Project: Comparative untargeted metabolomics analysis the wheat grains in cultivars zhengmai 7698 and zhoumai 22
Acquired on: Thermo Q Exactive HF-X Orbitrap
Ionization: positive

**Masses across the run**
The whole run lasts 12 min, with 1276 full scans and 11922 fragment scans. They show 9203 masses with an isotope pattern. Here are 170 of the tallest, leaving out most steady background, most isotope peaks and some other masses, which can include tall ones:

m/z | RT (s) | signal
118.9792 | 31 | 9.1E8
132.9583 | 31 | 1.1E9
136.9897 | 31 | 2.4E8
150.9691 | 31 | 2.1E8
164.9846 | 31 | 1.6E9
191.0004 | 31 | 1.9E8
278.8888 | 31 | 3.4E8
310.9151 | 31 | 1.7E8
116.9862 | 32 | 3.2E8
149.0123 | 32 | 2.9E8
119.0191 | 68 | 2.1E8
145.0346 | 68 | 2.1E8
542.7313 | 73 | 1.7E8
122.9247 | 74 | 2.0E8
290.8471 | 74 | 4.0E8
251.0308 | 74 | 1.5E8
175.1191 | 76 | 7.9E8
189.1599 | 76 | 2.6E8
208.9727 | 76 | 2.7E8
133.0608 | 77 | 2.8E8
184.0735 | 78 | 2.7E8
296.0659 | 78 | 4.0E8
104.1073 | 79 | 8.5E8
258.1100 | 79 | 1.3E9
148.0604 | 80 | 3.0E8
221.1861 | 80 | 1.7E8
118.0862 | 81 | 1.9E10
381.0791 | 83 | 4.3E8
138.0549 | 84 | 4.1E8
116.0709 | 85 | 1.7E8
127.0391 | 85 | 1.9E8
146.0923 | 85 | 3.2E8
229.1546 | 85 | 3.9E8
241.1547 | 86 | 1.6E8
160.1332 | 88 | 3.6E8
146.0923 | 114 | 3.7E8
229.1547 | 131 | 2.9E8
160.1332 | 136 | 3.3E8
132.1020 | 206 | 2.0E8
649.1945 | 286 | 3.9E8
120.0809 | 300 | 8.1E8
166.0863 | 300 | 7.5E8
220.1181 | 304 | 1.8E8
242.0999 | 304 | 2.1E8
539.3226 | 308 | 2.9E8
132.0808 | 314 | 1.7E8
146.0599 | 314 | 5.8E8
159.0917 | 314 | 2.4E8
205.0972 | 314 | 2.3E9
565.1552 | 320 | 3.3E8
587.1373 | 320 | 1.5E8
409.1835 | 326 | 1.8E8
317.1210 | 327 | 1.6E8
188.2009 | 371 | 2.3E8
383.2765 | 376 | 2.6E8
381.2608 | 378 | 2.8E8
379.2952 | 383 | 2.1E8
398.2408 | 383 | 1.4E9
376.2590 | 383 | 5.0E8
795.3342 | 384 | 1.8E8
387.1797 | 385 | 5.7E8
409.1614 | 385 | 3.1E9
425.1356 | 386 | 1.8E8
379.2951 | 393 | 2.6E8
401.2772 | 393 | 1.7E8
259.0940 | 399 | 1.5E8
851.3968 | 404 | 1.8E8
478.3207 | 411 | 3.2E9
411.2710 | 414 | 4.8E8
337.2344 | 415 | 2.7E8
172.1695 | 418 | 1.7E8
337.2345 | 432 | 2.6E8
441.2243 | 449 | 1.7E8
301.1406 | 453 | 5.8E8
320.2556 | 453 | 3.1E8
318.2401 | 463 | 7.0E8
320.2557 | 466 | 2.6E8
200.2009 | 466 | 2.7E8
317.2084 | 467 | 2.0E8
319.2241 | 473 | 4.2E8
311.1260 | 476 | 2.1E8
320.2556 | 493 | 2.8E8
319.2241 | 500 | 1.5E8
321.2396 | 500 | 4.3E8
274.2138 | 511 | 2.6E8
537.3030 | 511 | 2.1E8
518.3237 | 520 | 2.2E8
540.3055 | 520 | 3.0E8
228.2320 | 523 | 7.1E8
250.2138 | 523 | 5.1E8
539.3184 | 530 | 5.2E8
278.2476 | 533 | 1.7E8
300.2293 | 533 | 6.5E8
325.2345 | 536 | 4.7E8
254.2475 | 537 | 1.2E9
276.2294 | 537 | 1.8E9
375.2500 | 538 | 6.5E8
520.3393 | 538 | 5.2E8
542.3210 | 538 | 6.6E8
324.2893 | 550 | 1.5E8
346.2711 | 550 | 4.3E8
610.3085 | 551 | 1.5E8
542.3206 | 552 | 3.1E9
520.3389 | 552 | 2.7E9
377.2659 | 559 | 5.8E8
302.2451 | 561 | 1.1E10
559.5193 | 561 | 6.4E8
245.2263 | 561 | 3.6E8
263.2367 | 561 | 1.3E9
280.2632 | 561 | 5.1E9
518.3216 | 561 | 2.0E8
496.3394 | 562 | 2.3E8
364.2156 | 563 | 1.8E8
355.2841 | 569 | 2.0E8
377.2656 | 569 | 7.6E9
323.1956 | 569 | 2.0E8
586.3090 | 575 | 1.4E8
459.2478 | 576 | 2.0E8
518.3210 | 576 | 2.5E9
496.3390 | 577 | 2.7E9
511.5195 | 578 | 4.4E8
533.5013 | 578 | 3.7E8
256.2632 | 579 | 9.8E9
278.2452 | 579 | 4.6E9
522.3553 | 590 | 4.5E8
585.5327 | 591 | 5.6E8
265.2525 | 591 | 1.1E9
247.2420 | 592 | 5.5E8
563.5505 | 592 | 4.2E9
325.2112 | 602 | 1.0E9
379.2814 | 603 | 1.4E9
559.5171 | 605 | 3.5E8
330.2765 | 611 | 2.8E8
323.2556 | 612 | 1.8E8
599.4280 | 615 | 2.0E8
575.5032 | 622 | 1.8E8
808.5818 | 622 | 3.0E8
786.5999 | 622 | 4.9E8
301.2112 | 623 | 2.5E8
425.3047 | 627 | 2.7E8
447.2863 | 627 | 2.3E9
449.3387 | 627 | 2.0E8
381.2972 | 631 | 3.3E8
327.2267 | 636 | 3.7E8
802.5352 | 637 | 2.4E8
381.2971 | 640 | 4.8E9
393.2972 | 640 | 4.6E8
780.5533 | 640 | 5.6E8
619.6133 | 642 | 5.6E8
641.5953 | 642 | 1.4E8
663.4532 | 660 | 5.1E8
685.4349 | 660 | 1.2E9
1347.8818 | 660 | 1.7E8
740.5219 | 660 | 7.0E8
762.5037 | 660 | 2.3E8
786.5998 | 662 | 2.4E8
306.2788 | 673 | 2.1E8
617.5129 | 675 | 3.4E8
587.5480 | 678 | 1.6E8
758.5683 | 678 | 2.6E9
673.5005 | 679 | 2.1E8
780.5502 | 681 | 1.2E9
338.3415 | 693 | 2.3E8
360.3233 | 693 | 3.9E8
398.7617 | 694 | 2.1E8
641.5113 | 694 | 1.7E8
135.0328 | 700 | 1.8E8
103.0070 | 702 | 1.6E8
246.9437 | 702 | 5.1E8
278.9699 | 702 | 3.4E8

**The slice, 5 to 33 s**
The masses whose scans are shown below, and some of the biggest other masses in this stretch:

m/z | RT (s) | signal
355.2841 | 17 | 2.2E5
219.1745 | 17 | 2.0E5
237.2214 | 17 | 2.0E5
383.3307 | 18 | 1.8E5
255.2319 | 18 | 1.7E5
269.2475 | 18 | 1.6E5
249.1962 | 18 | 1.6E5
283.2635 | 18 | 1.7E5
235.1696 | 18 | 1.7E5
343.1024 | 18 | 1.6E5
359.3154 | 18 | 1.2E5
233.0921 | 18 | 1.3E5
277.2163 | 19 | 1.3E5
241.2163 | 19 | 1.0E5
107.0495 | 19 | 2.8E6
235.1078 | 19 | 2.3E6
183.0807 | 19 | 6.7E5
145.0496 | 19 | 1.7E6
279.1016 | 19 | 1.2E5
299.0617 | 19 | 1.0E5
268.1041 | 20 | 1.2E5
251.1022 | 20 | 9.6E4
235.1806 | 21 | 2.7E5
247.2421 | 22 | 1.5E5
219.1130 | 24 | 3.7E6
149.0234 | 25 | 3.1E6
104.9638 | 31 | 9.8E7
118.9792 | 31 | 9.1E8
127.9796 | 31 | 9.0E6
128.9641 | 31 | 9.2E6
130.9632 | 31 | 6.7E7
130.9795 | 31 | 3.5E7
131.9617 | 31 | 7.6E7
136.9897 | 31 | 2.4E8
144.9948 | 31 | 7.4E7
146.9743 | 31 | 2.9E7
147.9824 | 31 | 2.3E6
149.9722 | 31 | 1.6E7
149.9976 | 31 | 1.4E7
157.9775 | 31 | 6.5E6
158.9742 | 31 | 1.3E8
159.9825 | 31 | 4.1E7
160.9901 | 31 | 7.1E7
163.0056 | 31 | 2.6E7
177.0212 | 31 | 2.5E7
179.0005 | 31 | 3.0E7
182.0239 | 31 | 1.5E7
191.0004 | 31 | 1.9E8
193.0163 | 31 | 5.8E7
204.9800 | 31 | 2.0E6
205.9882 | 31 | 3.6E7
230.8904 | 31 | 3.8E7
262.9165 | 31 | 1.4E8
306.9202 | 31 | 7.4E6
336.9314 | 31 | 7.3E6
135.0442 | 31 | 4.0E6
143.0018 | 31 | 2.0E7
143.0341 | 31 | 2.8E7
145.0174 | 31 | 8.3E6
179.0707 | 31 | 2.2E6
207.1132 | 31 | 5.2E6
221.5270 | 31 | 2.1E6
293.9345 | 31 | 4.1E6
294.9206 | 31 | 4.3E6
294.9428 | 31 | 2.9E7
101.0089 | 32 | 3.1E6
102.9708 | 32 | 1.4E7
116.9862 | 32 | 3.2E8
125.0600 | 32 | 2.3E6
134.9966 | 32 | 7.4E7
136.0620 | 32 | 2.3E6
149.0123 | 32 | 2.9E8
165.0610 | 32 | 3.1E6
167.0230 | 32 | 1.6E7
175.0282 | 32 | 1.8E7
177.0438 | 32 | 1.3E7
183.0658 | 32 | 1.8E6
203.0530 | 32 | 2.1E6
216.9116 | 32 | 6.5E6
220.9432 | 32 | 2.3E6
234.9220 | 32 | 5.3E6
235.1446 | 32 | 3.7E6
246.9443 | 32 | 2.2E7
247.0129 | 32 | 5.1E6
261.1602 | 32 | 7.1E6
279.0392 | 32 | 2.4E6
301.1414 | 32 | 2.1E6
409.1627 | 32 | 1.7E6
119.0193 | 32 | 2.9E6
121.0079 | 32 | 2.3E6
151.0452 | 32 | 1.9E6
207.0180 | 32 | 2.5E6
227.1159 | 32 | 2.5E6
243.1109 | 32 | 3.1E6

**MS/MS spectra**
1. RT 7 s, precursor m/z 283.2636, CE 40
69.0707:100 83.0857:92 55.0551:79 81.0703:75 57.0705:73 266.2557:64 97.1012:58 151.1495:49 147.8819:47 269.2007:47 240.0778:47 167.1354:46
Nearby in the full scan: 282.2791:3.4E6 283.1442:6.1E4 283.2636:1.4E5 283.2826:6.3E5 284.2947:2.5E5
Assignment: The ion is C18H35O2+. (p = 0.94).
Fragment ions:
151.1495 = C11H19+ loss of C7H16O2
97.1012 = C7H13+ loss of C11H22O2
83.0857 = C6H11+
81.0703 = C6H9+
69.0707 = C5H9+
57.0705 = C4H9+
55.0551 = C4H7+

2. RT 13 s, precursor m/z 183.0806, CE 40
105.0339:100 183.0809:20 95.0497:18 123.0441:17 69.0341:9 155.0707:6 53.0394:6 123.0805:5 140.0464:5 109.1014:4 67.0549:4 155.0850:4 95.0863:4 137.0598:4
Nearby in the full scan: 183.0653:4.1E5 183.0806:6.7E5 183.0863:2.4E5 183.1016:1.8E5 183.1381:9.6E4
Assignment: Tentatively Benzophenone, O=C(c1ccccc1)c1ccccc1 or a related isomer (C13H10O, [M+H]+). (p = 0.50) Class: Benzene and substituted derivatives. The spectrum may be mixed.
Possible structures for C13H10O [M+H]+ (probability):
Benzophenone, O=C(c1ccccc1)c1ccccc1, p=42%
other, p=58%
Fragment ions:
183.0809 = precursor
105.0339 = C7H5O+ loss of C6H6
95.0497 = C6H7O+ loss of C7H4
69.0341 = C4H5O+ loss of C9H6
53.0394 = C4H5+ loss of C9H6O

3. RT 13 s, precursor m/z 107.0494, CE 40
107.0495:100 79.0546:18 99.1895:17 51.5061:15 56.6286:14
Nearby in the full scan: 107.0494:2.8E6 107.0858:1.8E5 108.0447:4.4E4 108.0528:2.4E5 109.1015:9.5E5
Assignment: The ion is C7H7O+. This scan alone may not settle the call.

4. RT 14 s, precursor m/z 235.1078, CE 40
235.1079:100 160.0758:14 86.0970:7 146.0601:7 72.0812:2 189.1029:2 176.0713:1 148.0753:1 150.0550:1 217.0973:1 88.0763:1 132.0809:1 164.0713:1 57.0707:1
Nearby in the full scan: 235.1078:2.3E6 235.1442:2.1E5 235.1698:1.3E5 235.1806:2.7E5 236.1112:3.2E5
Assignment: Likely formula C12H14N2O3 ([M+H]+, ion C12H15N2O3+). (p = 0.89).
Possible structures for C12H14N2O3 [M+H]+ (probability):
O=C(CO)NCCc1c[nH]c2ccc(O)cc12 (in silico), p=5%
O=C(O)N1CC2CC(C1)c1cccc(=O)n1C2 (in silico), p=3%
O=C(O)C1NCC2CC1Cn1c2cccc1=O (in silico), p=3%
other, p=89%
Fragment ions:
235.1079 = precursor
217.0973 = C12H13N2O2+ loss of H2O
189.1029 = C11H13N2O+ loss of CH2O2
176.0713 = C10H10NO2+ loss of C2H5NO
164.0713 = C9H10NO2+ loss of C3H5NO
160.0758 = C10H10NO+ loss of C2H5NO2
150.0550 = C8H8NO2+ loss of C4H7NO
148.0753 = C9H10NO+ loss of C3H5NO2
146.0601 = C9H8NO+ loss of C3H7NO2
132.0809 = C9H10N+ loss of C3H5NO3
88.0763 = C4H10NO+ loss of C8H5NO2
72.0812 = C4H10N+ loss of C8H5NO3
57.0707 = C4H9+ loss of C8H6N2O3

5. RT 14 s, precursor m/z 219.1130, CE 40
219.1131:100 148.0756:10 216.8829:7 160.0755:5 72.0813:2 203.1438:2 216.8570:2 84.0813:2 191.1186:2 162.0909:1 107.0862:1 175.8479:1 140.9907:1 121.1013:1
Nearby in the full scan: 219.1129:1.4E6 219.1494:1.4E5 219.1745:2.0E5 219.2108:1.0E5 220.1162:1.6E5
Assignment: [M+H]+ of C12H14N2O2; best candidate, uncertain: N-Formylcytisine, O=CN1CC2CC(C1)c1cccc(=O)n1C2. (p = 0.53).
Possible structures for C12H14N2O2 [M+H]+ (probability):
N-Formylcytisine, O=CN1CC2CC(C1)c1cccc(=O)n1C2, p=53%
O=CN1CC2Cc3cccc(=O)n3C(C2)C1, p=4%
other, p=43%
Fragment ions:
219.1131 = precursor
191.1186 = C11H15N2O+ loss of CO
162.0909 = C10H12NO+ loss of C2H3NO
160.0755 = C10H10NO+ loss of C2H5NO
148.0756 = C9H10NO+ loss of C3H5NO
121.1013 = C9H13+ loss of C3H2N2O2
107.0862 = C8H11+ loss of C4H4N2O2
84.0813 = C5H10N+ loss of C7H5NO2
72.0813 = C4H10N+ loss of C8H5NO2

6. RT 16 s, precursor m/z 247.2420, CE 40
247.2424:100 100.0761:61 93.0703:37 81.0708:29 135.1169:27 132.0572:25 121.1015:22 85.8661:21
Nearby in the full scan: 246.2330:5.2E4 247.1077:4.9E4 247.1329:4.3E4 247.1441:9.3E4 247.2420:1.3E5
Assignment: Best ion formula, uncertain: C18H31+. (p = 0.51) The spectrum may be mixed.
Fragment ions:
247.2424 = precursor
135.1169 = C10H15+ loss of C8H16
121.1015 = C9H13+ loss of C9H18
93.0703 = C7H9+ loss of C11H22
81.0708 = C6H9+ loss of C12H22

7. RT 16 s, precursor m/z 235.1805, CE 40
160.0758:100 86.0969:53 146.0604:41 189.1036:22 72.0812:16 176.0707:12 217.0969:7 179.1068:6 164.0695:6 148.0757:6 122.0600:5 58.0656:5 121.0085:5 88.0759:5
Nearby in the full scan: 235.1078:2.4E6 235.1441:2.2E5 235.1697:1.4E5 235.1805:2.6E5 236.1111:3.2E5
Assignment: Best ion formula, uncertain: C14H23N2O+. The spectrum may be mixed.

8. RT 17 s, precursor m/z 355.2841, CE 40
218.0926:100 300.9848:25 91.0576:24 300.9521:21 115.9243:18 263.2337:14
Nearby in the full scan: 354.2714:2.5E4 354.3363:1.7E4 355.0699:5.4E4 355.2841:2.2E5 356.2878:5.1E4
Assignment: The ion is C21H39O4+. This scan alone may not settle the call. Much of the strong signal is not assigned to this ion.

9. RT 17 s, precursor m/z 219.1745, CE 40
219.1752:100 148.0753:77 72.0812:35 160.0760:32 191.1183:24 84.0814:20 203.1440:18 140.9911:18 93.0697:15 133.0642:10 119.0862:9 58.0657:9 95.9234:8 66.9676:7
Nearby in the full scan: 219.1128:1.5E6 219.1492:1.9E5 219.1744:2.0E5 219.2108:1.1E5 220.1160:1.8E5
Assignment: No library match. Formula: undetermined. Small ions: 119.0862 C9H11+, 93.0697 C7H9+. The spectrum may be mixed.

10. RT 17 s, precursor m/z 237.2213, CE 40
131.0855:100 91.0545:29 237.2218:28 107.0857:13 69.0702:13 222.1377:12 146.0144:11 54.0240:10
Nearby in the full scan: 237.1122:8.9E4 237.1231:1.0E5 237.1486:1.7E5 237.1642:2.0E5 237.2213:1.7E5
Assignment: Best ion formula, uncertain: C16H29O+. This scan alone may not settle the call. The spectrum may be mixed.

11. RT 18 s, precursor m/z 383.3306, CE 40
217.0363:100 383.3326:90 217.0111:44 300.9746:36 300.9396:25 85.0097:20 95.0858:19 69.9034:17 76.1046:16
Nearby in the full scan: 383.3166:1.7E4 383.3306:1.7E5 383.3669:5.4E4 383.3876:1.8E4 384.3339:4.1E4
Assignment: Best ion formula, uncertain: C27H43O+. This scan alone may not settle the call. Much of the strong signal is not assigned to this ion.

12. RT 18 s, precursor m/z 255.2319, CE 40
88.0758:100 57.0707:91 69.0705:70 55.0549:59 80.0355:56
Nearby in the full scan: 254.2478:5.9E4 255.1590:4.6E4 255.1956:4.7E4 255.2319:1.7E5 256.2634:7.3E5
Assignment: The ion is C16H31O2+. (p = 0.94) The spectrum may be mixed.
Possible structures (probability):
Hexadecanoic acid, 8-hydroxy-, (S)-, CCCCCCCCC(O)CCCCCCC(=O)O as [M+H-H2O]+, p=14%
9-hydroxyhexadecanoic acid, CCCCCCCC(O)CCCCCCCC(=O)O as [M+H-H2O]+, p=6%
9E-Tetradecenyl acetate, CCCCC=CCCCCCCCCOC(C)=O as [M+H]+, p=4%
10-hydroxypalmitic acid, CCCCCCC(O)CCCCCCCCC(=O)O as [M+H-H2O]+, p=3%
other, p=73%
Fragment ions:
69.0705 = C5H9+ loss of C11H22O2
57.0707 = C4H9+ loss of C12H22O2
55.0549 = C4H7+

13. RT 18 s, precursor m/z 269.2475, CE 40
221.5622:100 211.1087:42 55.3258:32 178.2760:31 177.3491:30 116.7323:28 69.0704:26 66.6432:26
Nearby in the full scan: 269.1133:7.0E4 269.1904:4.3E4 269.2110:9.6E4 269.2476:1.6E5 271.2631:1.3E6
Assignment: The ion is C17H33O2+. This scan alone may not settle the call. Much of the strong signal is not assigned to this ion. The spectrum may be mixed.

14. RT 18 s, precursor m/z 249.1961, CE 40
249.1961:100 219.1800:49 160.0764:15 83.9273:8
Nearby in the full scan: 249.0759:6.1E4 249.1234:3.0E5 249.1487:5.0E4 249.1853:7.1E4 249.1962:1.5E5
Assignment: Best ion formula, uncertain: C15H25N2O+. This scan alone may not settle the call. The spectrum may be mixed.

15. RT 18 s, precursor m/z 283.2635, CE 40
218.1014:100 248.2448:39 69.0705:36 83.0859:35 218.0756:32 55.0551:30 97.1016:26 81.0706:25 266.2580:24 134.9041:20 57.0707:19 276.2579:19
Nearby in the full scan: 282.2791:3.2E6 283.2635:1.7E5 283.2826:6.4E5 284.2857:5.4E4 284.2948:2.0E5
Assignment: Best ion formula, uncertain: C18H35O2+. The spectrum may be mixed.

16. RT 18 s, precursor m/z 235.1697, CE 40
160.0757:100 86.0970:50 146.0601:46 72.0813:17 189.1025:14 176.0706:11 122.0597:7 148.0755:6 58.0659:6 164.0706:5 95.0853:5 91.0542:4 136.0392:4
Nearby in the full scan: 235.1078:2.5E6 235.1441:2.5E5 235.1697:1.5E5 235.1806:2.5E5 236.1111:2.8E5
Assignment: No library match. Formula: undetermined. Small ions: 95.0853 C7H11+, 86.0970 C5H12N+, 72.0813 C4H10N+, 58.0659 C3H8N+. The spectrum may be mixed.

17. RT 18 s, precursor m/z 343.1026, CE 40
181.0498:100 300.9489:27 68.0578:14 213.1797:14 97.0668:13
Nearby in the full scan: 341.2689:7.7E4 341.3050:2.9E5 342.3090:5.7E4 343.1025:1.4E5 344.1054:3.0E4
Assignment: Best ion formula, uncertain: C15H19O9+. This scan alone may not settle the call. (p = 0.86).
Fragment ions:
181.0498 = C9H9O4+ loss of C6H10O5

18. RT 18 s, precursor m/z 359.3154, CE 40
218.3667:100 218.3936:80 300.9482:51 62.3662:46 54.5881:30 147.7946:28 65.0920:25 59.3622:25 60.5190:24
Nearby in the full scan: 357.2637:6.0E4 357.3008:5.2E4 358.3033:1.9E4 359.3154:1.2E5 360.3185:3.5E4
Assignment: Best ion formula, uncertain: C21H43O4+. Another ion of the same compound would help confirm this. Much of the strong signal is not assigned to this ion.

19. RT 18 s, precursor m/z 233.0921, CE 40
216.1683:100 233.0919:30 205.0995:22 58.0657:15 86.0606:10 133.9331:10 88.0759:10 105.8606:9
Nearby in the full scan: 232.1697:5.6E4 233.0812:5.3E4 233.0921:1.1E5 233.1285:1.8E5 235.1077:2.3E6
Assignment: The ion is C12H13N2O3+. This scan alone may not settle the call. The spectrum may be mixed.

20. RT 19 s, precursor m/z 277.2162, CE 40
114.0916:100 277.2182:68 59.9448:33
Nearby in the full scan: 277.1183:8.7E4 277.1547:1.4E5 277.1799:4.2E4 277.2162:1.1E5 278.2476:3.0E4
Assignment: Best ion formula, uncertain: C18H29O2+. Another ion of the same compound would help confirm this. The spectrum may be mixed.

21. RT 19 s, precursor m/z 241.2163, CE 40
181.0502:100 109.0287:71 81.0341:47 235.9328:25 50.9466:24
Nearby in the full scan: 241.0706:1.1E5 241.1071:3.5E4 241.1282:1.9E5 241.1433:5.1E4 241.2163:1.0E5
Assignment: Best ion formula, uncertain: C15H29O2+. The spectrum may be mixed.

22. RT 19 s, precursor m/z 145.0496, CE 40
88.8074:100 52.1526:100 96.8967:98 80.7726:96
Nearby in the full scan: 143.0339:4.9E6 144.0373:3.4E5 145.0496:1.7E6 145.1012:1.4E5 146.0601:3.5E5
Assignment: The ion is C6H9O4+. This scan alone may not settle the call. Much of the strong signal is not assigned to this ion.

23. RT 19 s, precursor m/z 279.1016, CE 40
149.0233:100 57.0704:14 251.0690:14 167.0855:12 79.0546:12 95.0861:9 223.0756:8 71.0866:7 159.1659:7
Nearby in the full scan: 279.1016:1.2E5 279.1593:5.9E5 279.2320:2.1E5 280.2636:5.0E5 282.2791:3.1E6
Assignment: The ion is C18H15O3+. (p = 0.98).
Fragment ions:
223.0756 = C15H11O2+ loss of C3H4O
167.0855 = C13H11+ loss of C5H4O3
149.0233 = C8H5O3+ loss of C10H10
79.0546 = C6H7+

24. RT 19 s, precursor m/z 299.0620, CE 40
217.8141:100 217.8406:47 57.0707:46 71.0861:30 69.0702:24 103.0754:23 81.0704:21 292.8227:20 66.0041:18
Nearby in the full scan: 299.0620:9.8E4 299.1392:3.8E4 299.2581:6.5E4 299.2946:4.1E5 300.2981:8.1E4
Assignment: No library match. Formula: undetermined. Small ions: 103.0754 C5H11O2+, 81.0704 C6H9+, 71.0861 C5H11+, 69.0702 C5H9+, 57.0707 C4H9+. The spectrum may be mixed.

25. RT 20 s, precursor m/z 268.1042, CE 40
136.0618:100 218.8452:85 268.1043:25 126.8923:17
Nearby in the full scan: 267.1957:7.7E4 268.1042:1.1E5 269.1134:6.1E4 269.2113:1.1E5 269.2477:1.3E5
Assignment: Best ion formula, uncertain: C10H14N5O4+.

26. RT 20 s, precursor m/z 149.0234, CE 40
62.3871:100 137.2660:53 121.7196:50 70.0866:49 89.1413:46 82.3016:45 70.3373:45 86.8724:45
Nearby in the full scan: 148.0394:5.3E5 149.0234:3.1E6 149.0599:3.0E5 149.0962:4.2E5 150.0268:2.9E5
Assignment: The ion is C8H5O3+. May be an in-source fragment. Much of the strong signal is not assigned to this ion.

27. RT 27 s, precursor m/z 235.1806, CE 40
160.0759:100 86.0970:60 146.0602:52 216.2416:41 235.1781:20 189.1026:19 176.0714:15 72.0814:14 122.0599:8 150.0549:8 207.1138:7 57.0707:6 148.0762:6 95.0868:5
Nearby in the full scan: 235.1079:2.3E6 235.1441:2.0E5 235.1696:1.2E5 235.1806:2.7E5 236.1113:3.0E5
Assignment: Best ion formula, uncertain: C14H23N2O+. The spectrum may be mixed.

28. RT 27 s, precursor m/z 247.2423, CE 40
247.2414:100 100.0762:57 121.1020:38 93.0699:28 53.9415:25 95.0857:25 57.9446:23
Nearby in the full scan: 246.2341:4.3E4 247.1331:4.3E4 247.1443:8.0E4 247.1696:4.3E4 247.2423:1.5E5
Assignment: Best ion formula, uncertain: C18H31+. This scan alone may not settle the call. The spectrum may be mixed.

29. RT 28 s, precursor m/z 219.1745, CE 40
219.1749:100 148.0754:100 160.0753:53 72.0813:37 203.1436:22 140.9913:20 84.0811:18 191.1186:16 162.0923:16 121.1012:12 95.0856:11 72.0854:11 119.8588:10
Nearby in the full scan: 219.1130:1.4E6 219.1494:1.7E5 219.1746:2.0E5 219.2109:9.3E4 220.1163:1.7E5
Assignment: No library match. Formula: undetermined. Small ions: 121.1012 C9H13+, 95.0856 C7H11+. The spectrum may be mixed.

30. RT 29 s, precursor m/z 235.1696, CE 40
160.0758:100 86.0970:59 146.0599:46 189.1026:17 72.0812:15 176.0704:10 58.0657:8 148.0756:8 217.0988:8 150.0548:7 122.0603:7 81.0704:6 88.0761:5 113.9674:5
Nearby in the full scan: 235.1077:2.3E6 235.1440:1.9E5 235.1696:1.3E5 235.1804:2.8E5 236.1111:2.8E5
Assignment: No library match. Formula: undetermined. Small ions: 86.0970 C5H12N+, 81.0704 C6H9+, 72.0812 C4H10N+, 58.0657 C3H8N+. The spectrum may be mixed.

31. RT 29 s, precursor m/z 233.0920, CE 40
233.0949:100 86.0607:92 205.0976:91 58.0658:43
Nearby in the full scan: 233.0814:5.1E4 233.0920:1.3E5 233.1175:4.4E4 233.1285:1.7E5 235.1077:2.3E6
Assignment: The ion is C12H13N2O3+. (p = 0.99).
Possible structures for C12H12N2O3 [M+H]+ (probability):
O=C1c2ccccc2N=C(O)C2CC(O)CN12, p=13%
O=C1C2COCCN2C(=O)N1c1ccccc1, p=8%
other, p=79%
Fragment ions:
233.0949 = precursor
205.0976 = C11H13N2O2+ loss of CO
86.0607 = C4H8NO+ loss of C8H5NO2
58.0658 = C3H8N+ loss of C9H5NO3

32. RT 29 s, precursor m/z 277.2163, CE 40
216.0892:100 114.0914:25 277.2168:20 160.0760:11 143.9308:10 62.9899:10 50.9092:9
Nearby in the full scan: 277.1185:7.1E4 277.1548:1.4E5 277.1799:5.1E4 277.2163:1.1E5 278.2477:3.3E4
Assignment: Best ion formula, uncertain: C18H29O2+. Another ion of the same compound would help confirm this. Much of the strong signal is not assigned to this ion. The spectrum may be mixed.

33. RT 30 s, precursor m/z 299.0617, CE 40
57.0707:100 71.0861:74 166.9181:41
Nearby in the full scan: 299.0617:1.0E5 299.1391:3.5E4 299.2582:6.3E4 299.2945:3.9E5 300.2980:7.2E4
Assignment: Best ion formula, uncertain: C12H16N2O3PS+. (p = 0.54) The spectrum may be mixed.
Fragment ions:
71.0861 = C5H11+
57.0707 = C4H9+

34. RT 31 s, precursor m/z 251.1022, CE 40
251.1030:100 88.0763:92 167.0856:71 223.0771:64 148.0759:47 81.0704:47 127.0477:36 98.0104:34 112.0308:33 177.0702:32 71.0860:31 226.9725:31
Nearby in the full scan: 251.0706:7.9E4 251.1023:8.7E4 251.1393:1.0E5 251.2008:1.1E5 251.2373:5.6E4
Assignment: The ion is C12H15N2O4+. Another ion of the same compound would help confirm this. (p = 0.90).
Fragment ions:
251.1030 = precursor
148.0759 = C9H10NO+ loss of C3H5NO3
98.0104 = C3H2N2O2+•
88.0763 = C4H10NO+ loss of C8H5NO3
81.0704 = C6H9+ loss of C6H6N2O4
71.0860 = C5H11+ loss of C7H4N2O4

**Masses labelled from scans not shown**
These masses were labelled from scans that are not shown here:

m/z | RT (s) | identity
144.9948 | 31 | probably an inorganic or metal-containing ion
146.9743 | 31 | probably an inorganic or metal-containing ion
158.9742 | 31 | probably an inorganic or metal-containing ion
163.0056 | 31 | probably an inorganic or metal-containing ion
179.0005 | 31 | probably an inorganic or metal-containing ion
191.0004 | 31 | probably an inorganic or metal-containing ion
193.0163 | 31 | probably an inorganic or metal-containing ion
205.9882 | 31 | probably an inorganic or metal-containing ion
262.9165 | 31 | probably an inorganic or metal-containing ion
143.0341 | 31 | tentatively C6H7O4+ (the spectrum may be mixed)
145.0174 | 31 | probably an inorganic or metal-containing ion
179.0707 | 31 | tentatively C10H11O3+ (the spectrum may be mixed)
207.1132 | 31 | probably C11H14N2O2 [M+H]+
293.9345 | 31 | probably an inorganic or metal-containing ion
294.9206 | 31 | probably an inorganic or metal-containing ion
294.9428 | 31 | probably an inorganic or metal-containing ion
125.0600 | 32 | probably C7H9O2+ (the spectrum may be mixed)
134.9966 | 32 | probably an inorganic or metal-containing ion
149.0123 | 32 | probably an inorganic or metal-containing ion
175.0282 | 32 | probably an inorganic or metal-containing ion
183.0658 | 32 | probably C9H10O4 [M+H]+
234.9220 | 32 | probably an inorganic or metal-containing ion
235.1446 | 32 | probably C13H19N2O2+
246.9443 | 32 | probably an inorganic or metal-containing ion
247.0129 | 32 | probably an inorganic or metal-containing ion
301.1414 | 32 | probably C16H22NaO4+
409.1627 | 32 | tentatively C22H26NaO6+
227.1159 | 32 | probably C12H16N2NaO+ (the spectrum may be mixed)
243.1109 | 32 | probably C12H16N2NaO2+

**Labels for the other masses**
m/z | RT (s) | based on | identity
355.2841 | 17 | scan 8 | probably C21H39O4+ (the spectrum may be mixed)
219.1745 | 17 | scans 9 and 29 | not assigned
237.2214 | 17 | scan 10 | tentatively C16H29O+ (the spectrum may be mixed)
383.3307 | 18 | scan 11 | tentatively C27H43O+ (the spectrum may be mixed)
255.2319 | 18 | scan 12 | C16H31O2+ (the spectrum may be mixed)
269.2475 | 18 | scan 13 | probably C17H33O2+ (the spectrum may be mixed)
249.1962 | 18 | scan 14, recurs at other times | tentatively C15H25N2O+ (the spectrum may be mixed) (perhaps background, or a peak's tail)
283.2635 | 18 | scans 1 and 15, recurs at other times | C18H35O2+ (perhaps background, or a peak's tail)
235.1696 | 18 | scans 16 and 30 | not assigned
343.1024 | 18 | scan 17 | tentatively C15H19O9+
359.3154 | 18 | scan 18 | tentatively C21H43O4+ (the spectrum may be mixed)
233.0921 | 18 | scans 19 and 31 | probably C12H13N2O3+ (the spectrum may be mixed)
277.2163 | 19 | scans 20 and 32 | tentatively C18H29O2+ (the spectrum may be mixed)
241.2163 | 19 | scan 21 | tentatively C15H29O2+ (the spectrum may be mixed)
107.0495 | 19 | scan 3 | probably C7H7O+
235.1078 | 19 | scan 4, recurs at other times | probably C12H14N2O3 [M+H]+ (perhaps background, or a peak's tail)
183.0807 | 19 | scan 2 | tentatively Benzophenone or an isomer, C13H10O [M+H]+ (the spectrum may be mixed), usually a lab contaminant
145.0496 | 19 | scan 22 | probably C6H9O4+ (the spectrum may be mixed)
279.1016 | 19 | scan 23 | C18H15O3+
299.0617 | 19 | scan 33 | tentatively C12H16N2O3PS+ (the spectrum may be mixed)
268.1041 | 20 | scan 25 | tentatively C10H14N5O4+
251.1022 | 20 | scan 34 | probably C12H15N2O4+
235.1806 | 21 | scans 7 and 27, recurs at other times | tentatively C14H23N2O+ (the spectrum may be mixed) (perhaps background, or a peak's tail)
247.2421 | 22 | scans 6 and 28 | tentatively C18H31+ (the spectrum may be mixed)
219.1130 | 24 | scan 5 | tentatively N-Formylcytisine, C12H14N2O2 [M+H]+
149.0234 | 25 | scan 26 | probably C8H5O3+ (the spectrum may be mixed)
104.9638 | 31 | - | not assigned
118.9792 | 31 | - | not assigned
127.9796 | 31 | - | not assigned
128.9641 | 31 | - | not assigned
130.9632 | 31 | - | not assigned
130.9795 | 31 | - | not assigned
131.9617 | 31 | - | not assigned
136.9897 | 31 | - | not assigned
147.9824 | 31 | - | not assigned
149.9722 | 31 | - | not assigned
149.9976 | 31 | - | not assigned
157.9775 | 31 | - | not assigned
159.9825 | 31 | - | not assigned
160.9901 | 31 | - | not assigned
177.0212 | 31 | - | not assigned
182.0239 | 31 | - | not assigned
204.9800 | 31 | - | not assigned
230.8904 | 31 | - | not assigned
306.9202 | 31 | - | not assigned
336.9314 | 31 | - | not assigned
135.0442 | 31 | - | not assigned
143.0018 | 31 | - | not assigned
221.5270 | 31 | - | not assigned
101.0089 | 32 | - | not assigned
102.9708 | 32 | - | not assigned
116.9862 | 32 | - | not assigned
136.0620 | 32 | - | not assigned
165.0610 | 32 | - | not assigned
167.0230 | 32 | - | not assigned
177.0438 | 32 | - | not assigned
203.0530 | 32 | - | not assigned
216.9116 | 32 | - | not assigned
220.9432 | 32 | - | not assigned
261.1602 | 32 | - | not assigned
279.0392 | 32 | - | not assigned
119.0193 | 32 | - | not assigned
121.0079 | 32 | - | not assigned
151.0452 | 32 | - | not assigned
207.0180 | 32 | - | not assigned